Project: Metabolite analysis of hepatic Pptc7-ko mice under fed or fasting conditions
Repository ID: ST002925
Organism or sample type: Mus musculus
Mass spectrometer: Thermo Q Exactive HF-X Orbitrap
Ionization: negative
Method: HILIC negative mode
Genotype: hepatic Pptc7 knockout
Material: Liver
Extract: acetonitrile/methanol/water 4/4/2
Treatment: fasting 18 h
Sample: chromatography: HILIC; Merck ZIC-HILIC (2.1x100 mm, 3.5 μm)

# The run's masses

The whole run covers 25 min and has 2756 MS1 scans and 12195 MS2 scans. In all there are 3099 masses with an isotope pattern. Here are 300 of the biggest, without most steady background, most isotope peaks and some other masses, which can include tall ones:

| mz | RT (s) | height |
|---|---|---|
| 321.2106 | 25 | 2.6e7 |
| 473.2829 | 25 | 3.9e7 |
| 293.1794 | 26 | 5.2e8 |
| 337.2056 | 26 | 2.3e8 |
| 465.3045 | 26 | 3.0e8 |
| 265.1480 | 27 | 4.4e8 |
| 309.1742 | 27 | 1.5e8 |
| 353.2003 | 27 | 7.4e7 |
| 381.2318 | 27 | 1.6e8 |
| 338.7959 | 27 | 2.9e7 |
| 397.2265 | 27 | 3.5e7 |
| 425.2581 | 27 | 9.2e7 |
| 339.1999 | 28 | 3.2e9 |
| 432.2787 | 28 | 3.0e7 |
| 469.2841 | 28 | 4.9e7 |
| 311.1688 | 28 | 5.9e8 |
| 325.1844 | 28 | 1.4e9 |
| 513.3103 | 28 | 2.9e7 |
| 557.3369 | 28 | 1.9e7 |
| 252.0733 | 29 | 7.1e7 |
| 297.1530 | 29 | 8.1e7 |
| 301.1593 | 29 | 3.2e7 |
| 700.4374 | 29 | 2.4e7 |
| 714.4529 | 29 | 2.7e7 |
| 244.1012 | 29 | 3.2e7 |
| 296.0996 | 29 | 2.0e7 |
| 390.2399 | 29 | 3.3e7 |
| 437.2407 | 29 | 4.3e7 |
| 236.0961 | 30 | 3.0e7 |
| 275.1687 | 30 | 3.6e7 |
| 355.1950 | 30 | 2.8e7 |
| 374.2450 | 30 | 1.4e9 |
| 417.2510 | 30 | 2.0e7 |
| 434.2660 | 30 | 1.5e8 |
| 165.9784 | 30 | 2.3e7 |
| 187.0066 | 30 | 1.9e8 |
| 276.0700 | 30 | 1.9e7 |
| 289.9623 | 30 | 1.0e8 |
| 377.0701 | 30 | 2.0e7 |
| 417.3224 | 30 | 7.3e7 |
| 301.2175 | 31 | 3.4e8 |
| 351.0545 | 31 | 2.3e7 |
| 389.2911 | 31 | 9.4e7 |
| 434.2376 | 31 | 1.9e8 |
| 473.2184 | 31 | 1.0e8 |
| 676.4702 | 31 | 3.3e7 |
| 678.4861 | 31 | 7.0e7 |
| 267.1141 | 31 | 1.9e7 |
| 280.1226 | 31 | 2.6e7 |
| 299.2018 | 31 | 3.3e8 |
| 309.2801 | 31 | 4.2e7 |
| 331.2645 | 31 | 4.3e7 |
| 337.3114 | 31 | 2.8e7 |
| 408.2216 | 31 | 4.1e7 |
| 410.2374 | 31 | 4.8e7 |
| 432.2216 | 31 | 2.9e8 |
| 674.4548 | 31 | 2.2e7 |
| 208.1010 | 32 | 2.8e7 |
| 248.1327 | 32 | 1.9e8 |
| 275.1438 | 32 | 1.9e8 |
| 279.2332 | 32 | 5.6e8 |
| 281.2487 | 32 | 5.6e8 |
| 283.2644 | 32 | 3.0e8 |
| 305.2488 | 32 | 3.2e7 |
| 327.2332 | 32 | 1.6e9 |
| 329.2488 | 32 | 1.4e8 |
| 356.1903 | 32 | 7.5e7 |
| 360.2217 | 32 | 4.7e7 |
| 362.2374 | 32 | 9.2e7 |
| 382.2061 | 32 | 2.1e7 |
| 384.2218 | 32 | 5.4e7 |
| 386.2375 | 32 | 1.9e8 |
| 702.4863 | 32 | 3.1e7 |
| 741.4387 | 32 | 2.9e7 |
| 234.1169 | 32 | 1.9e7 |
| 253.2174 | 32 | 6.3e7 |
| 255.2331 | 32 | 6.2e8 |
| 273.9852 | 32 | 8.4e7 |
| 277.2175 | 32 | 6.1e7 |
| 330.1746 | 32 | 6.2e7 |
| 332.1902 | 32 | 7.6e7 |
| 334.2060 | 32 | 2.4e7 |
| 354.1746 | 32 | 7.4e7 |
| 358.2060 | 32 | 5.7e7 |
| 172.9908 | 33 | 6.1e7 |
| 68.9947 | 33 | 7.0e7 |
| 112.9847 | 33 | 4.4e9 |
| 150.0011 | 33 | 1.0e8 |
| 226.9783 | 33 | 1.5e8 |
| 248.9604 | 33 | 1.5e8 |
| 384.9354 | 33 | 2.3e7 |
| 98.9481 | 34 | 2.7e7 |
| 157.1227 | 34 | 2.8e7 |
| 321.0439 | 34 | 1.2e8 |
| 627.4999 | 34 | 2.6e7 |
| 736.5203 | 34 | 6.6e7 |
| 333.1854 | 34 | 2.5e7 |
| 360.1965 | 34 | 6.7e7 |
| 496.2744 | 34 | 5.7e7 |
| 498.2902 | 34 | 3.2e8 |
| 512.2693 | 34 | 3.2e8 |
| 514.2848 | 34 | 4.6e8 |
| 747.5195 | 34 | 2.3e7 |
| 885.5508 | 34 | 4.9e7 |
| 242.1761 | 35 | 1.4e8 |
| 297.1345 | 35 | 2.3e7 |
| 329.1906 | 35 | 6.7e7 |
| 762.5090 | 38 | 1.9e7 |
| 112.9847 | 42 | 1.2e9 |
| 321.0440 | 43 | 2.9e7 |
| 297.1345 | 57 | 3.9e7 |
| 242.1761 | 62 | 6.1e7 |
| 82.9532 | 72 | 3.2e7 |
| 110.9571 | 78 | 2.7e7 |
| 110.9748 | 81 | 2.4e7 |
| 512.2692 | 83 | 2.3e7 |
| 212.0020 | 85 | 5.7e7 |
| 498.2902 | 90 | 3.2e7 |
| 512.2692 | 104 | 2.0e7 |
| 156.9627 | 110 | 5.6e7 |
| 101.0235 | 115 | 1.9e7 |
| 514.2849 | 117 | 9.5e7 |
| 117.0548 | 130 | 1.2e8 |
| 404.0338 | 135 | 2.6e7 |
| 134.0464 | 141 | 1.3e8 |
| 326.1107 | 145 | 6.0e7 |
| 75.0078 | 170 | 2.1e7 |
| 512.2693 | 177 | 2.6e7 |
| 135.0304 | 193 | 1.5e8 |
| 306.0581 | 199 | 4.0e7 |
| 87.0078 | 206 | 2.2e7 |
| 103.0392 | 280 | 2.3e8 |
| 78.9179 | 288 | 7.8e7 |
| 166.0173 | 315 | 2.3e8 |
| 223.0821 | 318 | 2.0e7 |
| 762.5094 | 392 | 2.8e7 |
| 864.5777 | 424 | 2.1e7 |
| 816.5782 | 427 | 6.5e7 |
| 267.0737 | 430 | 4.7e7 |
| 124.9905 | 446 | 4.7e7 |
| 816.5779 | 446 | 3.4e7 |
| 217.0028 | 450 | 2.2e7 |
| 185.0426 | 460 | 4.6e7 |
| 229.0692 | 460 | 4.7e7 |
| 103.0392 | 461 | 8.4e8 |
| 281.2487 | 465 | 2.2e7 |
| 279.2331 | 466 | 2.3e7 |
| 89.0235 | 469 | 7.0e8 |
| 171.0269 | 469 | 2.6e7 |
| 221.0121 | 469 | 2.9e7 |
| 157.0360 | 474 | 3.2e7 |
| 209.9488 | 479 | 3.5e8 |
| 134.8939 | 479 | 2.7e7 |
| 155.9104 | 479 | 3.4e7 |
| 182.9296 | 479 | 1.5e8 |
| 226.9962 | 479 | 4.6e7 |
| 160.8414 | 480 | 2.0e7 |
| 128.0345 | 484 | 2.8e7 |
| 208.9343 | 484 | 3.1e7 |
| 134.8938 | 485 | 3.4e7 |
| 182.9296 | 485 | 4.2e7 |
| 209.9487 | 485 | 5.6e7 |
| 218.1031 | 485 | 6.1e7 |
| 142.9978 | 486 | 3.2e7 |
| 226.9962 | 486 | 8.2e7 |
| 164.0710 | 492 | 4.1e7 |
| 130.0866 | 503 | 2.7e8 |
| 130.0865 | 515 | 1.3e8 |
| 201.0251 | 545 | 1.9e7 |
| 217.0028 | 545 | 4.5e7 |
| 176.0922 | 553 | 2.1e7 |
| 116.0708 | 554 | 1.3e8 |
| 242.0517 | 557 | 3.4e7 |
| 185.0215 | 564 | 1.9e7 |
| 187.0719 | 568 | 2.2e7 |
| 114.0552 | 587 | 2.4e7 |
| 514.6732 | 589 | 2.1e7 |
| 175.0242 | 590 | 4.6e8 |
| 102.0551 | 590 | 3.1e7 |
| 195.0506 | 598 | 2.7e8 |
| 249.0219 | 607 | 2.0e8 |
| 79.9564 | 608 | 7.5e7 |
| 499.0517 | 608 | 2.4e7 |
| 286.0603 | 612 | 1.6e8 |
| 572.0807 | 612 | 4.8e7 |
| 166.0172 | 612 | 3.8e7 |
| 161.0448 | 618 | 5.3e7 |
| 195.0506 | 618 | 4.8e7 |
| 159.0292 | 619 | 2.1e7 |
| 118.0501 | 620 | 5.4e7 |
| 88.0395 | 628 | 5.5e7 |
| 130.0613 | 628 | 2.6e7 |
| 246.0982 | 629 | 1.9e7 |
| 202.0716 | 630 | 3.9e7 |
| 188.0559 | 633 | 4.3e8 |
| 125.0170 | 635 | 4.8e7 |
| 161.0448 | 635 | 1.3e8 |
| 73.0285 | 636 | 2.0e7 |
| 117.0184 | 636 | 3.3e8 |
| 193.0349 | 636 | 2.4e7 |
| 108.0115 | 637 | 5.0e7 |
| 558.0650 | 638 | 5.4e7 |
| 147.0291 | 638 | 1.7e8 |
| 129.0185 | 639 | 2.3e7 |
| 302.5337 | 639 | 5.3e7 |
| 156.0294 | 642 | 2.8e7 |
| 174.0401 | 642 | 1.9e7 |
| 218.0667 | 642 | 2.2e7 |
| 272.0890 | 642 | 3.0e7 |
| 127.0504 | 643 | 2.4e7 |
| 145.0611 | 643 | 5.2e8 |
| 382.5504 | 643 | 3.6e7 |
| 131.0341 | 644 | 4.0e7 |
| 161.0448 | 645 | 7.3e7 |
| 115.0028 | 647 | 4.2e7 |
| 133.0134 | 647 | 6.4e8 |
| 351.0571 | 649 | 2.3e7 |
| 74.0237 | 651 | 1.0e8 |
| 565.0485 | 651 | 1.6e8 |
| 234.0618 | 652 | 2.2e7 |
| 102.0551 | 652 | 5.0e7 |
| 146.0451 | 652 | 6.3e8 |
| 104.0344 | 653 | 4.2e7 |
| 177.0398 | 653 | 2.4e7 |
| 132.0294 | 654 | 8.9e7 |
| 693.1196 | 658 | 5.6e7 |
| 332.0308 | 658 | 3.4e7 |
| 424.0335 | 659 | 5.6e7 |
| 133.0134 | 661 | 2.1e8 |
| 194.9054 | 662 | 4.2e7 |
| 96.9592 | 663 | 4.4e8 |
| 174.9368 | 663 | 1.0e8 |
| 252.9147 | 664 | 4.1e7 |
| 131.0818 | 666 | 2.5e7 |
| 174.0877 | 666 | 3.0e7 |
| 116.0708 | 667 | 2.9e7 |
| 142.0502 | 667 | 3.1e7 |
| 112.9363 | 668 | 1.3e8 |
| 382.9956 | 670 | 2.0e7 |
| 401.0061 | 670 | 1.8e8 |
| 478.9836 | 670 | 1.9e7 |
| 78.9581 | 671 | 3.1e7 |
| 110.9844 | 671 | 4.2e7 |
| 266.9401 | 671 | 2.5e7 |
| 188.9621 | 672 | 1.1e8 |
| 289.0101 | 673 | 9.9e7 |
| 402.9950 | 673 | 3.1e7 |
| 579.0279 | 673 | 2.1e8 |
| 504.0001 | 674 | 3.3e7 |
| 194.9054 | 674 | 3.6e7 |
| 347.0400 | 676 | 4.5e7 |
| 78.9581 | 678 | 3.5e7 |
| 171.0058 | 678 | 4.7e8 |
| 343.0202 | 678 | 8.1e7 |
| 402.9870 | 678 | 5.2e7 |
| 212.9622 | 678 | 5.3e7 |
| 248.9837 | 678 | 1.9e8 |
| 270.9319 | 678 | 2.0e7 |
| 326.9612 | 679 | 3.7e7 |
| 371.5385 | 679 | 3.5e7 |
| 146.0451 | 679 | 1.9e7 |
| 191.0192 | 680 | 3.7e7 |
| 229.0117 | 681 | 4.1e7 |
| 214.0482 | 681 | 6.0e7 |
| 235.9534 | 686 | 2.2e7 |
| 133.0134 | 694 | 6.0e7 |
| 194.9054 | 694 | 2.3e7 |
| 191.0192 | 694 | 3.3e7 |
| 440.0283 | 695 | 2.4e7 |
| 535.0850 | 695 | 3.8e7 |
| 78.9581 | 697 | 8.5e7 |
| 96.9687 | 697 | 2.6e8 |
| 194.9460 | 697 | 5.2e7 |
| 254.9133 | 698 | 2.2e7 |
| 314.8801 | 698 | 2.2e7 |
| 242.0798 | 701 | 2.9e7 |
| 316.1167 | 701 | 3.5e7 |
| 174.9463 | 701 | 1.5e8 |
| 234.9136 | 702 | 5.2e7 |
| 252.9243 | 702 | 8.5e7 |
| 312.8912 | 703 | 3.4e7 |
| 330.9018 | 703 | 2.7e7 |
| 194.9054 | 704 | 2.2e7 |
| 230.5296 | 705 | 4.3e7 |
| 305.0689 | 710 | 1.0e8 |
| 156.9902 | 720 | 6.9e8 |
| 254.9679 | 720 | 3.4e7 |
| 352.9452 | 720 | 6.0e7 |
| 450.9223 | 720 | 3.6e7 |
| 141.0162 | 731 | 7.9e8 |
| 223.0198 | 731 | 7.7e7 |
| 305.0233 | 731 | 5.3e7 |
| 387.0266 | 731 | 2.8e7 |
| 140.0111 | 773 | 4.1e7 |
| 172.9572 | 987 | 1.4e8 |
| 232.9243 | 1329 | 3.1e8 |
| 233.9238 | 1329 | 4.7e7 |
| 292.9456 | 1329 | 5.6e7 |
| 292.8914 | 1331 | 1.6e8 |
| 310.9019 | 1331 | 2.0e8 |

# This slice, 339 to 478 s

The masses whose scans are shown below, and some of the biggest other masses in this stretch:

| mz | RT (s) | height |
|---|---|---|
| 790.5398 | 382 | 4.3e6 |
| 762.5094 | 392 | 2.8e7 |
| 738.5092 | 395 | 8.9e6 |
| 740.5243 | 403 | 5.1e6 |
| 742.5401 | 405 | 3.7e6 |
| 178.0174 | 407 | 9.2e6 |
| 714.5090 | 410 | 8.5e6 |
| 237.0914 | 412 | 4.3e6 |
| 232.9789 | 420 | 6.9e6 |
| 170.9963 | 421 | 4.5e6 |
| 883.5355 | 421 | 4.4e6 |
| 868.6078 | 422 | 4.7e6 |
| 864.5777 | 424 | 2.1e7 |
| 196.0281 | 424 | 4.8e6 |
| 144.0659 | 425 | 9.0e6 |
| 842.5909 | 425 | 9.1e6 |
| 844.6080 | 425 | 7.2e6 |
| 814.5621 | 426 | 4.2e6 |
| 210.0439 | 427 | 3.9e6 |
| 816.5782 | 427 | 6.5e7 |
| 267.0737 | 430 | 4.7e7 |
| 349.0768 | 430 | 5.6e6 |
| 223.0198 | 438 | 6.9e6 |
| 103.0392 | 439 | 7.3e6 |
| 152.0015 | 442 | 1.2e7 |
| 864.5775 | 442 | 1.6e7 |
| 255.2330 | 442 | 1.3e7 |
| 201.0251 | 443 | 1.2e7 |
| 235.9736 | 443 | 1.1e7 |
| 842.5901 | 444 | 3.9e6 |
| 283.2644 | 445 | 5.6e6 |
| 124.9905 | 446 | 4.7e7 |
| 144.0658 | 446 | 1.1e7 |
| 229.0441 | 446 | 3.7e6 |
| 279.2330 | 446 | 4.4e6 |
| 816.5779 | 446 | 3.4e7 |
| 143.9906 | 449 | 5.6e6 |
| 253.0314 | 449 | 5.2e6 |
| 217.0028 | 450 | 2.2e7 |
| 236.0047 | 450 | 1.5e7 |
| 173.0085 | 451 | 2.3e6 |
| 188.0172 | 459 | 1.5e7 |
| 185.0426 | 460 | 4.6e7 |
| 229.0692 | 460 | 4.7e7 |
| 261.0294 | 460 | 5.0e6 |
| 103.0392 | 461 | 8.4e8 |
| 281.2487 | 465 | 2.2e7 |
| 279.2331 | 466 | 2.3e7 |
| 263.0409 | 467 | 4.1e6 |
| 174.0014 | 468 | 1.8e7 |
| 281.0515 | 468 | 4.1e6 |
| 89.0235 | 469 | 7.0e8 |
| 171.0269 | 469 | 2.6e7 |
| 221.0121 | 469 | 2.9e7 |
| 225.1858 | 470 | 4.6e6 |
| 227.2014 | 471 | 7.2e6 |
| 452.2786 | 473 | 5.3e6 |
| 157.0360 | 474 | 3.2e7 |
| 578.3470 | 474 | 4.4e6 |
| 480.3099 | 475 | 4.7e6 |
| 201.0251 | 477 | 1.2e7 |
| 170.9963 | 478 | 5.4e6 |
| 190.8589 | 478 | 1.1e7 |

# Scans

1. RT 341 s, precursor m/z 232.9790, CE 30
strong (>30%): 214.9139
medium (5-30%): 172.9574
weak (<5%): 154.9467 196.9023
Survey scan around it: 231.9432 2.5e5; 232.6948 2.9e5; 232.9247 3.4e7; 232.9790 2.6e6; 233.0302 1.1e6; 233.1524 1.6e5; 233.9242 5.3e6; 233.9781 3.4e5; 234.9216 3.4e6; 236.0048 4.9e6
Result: Likely inorganic or metal-containing ion. The spectrum may be mixed.

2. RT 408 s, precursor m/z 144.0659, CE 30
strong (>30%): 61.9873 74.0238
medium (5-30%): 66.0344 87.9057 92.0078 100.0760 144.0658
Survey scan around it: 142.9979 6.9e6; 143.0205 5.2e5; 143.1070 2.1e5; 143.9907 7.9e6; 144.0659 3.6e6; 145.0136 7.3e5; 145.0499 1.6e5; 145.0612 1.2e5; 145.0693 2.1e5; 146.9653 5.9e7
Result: Composition C6H10NO3-; not identified further. Likely class: Carboxylic acids and derivatives.
Fragment ions:
  144.0658 = C6H10NO3- (precursor)
  100.0760 = C5H10NO- (loss of CO2)
  74.0238 = C2H4NO2- (loss of C4H6O)
  66.0344 = C4H4N- (loss of C2H6O3)

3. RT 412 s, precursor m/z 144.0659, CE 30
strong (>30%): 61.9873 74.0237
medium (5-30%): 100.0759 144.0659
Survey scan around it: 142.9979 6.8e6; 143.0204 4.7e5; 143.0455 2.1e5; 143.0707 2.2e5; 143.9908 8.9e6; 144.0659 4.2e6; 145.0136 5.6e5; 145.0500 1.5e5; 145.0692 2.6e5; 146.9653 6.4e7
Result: Composition C6H10NO3-; not identified further. Likely class: Carboxylic acids and derivatives.
Fragment ions:
  144.0659 = C6H10NO3- (precursor)
  100.0759 = C5H10NO- (loss of CO2)
  74.0237 = C2H4NO2- (loss of C4H6O)

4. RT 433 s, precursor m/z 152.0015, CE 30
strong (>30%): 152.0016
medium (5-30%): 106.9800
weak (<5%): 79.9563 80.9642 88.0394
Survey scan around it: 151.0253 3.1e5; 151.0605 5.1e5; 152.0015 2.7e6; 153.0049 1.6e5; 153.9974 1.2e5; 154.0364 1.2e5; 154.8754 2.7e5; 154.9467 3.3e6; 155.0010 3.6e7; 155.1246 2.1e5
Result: Likely formula C3H7NO4S ([M-H]-, ion C3H6NO4S-). Likely class: Organic sulfonic acids and derivatives.
Fragment ions:
  152.0016 = C3H6NO4S- (precursor)
  106.9800 = C2H3O3S- (loss of CH3NO)
  88.0394 = C3H6NO2- (loss of O2S)
  80.9642 = HO3S- (loss of C3H5NO)
Structure candidates for C3H7NO4S [M-H]-, most likely first:
  2-formamidoethanesulfonic acid, O=CNCCS(=O)(=O)O (in silico), p=0.19
  none of these, p=0.81

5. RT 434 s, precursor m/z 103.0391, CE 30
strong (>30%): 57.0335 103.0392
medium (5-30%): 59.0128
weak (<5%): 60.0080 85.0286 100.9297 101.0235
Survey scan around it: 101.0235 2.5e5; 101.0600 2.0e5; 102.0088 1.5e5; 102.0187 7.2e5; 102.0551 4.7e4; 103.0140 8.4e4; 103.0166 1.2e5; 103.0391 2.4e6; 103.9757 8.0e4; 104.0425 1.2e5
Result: Composition C4H7O3-; not identified further.
Fragment ions:
  103.0392 = C4H7O3- (precursor)
  59.0128 = C2H3O2- (loss of C2H4O)
  57.0335 = C3H5O- (loss of CH2O2)

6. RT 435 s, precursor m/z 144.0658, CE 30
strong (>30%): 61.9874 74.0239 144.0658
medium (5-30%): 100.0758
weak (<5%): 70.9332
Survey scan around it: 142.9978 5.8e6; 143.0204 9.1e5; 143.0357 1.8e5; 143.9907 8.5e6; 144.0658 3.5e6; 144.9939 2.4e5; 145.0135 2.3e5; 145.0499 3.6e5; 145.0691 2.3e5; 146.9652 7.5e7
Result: Composition C6H10NO3-; not identified further. Likely class: Carboxylic acids and derivatives.
Fragment ions:
  144.0658 = C6H10NO3- (precursor)
  100.0758 = C5H10NO- (loss of CO2)
  74.0239 = C2H4NO2- (loss of C4H6O)

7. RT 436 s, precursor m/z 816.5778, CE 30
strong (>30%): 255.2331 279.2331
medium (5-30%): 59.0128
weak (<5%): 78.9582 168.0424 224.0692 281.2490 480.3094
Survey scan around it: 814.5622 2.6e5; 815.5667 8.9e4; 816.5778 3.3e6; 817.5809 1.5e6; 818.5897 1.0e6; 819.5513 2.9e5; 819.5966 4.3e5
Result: Likely formula C42H80NO8P ([M+CH3COO]-, ion C44H83NO10P-).
Fragment ions:
  279.2331 = C18H31O2-
  255.2331 = C16H31O2-
  59.0128 = C2H3O2-

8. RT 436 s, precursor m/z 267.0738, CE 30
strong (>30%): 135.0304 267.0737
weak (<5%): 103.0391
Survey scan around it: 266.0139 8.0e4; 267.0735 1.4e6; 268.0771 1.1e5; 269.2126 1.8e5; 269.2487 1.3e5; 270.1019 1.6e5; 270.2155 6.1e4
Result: Likely formula C10H12N4O5 ([M-H]-, ion C10H11N4O5-).
Fragment ions:
  267.0737 = C10H11N4O5- (precursor)
  135.0304 = C5H3N4O-
Structure candidates for C10H12N4O5 [M-H]-, most likely first:
  Inosine, O=c1nc[nH]c2c1ncn2C1OC(CO)C(O)C1O, p=0.11
  Allopurinol riboside, OCC1OC(n2ncc3c(O)ncnc32)C(O)C1O, p=0.06
  none of these, p=0.83

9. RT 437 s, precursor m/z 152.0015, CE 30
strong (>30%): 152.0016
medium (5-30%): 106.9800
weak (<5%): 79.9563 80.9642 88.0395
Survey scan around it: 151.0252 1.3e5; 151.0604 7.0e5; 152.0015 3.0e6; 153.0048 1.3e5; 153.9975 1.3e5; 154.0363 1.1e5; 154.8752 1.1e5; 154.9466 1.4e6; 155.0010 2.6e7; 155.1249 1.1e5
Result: Likely formula C3H7NO4S ([M-H]-, ion C3H6NO4S-). Likely class: Organic sulfonic acids and derivatives.
Fragment ions:
  152.0016 = C3H6NO4S- (precursor)
  106.9800 = C2H3O3S- (loss of CH3NO)
  88.0395 = C3H6NO2- (loss of O2S)
  80.9642 = HO3S- (loss of C3H5NO)
Structure candidates for C3H7NO4S [M-H]-, most likely first:
  2-formamidoethanesulfonic acid, O=CNCCS(=O)(=O)O (in silico), p=0.19
  none of these, p=0.81

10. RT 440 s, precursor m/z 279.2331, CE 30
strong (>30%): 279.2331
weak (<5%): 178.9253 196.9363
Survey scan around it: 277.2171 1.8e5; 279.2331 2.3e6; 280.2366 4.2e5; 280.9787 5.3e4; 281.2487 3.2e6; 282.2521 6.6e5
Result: Composition C18H31O2-; not identified further. Possibly formed in the source.

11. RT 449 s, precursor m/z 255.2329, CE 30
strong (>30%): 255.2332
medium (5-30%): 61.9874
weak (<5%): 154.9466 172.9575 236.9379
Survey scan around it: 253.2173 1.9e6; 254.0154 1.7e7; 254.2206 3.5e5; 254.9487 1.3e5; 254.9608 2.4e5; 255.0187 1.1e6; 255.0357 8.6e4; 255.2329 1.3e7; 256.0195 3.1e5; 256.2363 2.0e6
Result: Composition C16H31O2-; not identified further.

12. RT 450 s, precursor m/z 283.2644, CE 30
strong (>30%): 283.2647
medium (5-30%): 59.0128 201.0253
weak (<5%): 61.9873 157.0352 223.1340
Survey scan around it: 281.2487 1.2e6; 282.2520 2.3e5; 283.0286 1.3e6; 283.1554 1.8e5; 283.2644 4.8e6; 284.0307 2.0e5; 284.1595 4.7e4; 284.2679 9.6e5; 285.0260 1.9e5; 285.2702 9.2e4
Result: Likely formula C18H36O2 ([M-H]-, ion C18H35O2-).

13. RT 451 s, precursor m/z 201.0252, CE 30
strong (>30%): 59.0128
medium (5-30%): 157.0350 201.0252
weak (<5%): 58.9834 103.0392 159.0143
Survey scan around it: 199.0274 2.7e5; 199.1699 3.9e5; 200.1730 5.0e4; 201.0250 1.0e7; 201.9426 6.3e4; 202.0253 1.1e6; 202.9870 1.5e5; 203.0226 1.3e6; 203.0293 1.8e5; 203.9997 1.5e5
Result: Ranked ion formulas (unconfirmed): C5H5N4O5- 0.16. Neutral losses: CO2 to 157.0350.

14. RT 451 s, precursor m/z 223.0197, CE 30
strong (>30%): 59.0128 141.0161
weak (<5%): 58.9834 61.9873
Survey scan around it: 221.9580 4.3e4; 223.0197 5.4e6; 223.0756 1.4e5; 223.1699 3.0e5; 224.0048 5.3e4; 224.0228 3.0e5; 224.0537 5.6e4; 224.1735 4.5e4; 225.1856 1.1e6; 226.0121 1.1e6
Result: Likely salt cluster ion: C6H9O6Na2-.

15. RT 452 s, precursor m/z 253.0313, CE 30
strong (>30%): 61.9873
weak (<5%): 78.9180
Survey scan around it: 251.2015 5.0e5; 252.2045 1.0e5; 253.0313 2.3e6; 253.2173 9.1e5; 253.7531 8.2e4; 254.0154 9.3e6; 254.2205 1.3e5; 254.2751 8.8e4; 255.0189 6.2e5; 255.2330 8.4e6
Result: Likely inorganic or metal-containing ion. A better scan would help confirm this.

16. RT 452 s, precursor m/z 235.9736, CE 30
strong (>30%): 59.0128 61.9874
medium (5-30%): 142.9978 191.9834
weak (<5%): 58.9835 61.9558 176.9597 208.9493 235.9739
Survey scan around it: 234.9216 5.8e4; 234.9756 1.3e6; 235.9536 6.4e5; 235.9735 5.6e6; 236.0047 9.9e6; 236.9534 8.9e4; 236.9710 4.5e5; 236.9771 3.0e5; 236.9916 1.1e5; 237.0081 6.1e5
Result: Likely salt cluster ion: C4H8NO6PK-. The spectrum may be mixed.

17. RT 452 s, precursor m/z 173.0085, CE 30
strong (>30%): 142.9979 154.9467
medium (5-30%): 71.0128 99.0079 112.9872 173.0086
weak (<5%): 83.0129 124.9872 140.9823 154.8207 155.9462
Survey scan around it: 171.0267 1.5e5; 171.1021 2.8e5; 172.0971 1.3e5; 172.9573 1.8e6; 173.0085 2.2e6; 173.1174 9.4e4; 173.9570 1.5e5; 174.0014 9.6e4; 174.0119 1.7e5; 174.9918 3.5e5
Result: Composition C6H5O6-; not identified further. Some main peaks are unassigned, so the spectrum may be mixed.

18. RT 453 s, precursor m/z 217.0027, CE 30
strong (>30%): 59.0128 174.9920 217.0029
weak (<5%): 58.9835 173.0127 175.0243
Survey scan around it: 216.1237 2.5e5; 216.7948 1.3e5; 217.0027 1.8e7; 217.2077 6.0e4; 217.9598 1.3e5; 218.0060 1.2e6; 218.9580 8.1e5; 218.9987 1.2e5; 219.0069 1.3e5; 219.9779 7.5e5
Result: Ranked ion formulas (unconfirmed): C4H11O6P2- 0.31. Neutral losses: C2H2O to 174.9920.

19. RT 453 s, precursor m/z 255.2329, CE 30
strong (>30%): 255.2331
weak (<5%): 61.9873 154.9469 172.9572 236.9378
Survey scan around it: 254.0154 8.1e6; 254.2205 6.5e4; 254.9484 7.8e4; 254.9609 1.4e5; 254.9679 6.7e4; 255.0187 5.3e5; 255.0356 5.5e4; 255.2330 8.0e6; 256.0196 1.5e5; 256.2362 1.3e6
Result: Composition C16H31O2-; not identified further.

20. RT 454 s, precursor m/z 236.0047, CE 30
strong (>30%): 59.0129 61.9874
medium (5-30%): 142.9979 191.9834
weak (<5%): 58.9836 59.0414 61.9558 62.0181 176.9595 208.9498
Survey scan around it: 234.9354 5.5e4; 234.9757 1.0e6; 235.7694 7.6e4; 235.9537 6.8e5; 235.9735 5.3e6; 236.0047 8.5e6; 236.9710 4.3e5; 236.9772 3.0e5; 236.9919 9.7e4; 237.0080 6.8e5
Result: Ranked ion formulas (unconfirmed): C6H6NO9- 0.65; C7H10NO4S2- 0.35. If C6H6NO9-: peaks explained: 142.9979 C5H3O5-, 59.0129 C2H3O2-.

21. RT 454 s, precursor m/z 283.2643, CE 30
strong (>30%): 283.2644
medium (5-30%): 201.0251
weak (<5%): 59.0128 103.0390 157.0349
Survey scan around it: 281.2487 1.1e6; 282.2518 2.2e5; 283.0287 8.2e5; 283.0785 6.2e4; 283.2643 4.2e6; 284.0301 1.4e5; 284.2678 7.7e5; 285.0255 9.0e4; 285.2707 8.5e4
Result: Tentative composition C18H35O2-.

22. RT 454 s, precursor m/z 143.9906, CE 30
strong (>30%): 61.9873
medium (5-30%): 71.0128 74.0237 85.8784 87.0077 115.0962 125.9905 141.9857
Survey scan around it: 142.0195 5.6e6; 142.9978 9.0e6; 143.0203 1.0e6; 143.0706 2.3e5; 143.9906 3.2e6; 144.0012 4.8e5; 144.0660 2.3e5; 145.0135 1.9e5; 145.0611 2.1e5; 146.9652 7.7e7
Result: Unassigned.

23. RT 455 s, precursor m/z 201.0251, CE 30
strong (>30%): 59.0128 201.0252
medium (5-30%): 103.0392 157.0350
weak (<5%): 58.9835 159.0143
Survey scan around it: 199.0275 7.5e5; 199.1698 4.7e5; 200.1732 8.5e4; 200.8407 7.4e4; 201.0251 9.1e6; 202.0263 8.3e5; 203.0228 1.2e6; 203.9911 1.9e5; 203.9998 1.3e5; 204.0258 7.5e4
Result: Ranked ion formulas (unconfirmed): C5H5N4O5- 0.20. Neutral losses: CO2 to 157.0350.

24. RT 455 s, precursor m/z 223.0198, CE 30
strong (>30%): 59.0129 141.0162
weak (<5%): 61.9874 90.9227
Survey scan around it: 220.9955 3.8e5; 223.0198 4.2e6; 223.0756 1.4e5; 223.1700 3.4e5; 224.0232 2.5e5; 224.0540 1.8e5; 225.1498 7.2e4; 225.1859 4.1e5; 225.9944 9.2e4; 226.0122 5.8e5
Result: Likely salt cluster ion: C6H9O6Na2-.

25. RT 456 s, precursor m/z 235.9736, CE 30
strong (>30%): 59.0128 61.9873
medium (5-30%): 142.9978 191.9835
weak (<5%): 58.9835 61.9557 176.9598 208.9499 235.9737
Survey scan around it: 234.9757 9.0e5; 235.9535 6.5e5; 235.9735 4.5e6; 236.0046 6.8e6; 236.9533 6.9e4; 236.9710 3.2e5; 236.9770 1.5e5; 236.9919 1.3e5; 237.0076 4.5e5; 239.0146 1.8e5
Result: Likely salt cluster ion: C4H8NO6PK-. The spectrum may be mixed.

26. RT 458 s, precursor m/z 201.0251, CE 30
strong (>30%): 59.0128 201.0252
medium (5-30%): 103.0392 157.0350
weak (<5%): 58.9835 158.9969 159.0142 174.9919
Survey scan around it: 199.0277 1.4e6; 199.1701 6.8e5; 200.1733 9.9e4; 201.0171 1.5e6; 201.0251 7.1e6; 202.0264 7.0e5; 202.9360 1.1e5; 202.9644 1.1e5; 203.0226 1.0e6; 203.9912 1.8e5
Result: Ranked ion formulas (unconfirmed): C5H5N4O5- 0.30. Neutral losses: CO2 to 157.0350.

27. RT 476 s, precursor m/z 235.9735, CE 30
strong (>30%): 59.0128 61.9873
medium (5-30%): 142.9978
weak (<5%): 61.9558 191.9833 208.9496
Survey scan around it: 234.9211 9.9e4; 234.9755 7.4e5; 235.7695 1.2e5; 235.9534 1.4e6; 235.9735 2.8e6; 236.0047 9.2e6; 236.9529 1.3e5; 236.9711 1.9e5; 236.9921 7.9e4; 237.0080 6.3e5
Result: Likely salt cluster ion: C4H8NO6PK-. The spectrum may be mixed.

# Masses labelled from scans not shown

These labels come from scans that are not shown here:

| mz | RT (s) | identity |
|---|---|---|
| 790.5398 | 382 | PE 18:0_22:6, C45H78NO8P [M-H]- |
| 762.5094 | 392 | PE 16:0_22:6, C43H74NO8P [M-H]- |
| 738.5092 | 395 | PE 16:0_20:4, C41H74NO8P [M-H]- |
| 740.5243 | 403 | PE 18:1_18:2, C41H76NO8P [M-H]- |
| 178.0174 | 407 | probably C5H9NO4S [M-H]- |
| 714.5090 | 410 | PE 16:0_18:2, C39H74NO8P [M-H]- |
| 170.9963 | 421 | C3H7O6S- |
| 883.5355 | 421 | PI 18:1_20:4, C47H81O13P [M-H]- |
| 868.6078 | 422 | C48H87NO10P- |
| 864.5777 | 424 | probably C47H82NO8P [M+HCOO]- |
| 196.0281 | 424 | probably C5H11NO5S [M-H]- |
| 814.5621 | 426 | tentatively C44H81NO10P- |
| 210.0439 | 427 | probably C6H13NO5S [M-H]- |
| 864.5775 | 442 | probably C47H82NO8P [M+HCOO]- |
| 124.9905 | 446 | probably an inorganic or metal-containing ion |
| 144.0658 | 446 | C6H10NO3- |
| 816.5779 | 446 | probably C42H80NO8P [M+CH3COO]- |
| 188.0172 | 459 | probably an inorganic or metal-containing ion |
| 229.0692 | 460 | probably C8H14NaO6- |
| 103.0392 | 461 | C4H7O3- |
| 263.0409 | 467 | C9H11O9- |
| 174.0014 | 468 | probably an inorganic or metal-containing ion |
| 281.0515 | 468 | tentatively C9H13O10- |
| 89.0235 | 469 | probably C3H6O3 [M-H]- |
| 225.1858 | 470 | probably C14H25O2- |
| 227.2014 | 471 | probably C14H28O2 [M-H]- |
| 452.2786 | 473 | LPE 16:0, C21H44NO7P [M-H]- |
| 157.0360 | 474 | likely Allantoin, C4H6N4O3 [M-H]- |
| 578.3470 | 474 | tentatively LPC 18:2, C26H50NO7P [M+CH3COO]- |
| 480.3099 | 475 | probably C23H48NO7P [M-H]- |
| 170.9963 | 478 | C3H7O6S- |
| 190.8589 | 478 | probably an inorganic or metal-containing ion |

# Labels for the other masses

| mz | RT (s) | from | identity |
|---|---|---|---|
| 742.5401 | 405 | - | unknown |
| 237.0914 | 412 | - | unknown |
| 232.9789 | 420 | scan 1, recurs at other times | probably an inorganic or metal-containing ion (perhaps background, or a peak's tail) |
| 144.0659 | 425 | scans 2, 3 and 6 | C6H10NO3- |
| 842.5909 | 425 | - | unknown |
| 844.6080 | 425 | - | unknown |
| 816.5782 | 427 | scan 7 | probably C42H80NO8P [M+CH3COO]- |
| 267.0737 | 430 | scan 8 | probably C10H12N4O5 [M-H]- |
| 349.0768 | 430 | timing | probably [M-H+CH3COONa]- of the molecule that gives 267.0737 (C10H12N4O5) |
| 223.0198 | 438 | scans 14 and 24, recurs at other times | probably a salt cluster ion (perhaps background, or a peak's tail) |
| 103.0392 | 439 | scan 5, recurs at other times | C4H7O3- (perhaps background, or a peak's tail) |
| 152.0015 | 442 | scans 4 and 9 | probably C3H7NO4S [M-H]- |
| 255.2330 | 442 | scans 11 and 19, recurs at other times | probably C16H31O2- (perhaps background, or a peak's tail) |
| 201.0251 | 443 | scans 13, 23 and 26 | unknown |
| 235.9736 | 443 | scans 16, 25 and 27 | probably a salt cluster ion |
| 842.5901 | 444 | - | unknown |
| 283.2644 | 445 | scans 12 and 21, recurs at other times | probably C18H36O2 [M-H]- (perhaps background, or a peak's tail) |
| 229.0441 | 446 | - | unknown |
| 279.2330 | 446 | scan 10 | probably C18H31O2- |
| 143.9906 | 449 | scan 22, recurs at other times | unknown (perhaps background, or a peak's tail) |
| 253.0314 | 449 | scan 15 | probably an inorganic or metal-containing ion |
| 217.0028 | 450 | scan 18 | unknown |
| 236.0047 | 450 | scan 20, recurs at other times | unknown (perhaps background, or a peak's tail) |
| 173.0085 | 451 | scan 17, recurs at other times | probably C6H5O6- (the spectrum may be mixed) (perhaps background, or a peak's tail) |
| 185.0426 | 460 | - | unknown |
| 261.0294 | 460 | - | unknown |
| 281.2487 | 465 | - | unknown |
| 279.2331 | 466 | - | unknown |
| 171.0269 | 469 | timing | probably [M-H+CH3COONa]- of the molecule that gives 89.0235 (C3H6O3) |
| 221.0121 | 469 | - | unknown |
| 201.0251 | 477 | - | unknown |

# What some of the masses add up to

- At 430 s, 2 masses probably come from one molecule, C10H12N4O5: 267.0737 [M-H]- and 349.0768 [M-H+CH3COONa]-.
- At 469 s, 2 masses probably come from one molecule, C3H6O3: 89.0235 [M-H]- and 171.0269 [M-H+CH3COONa]-.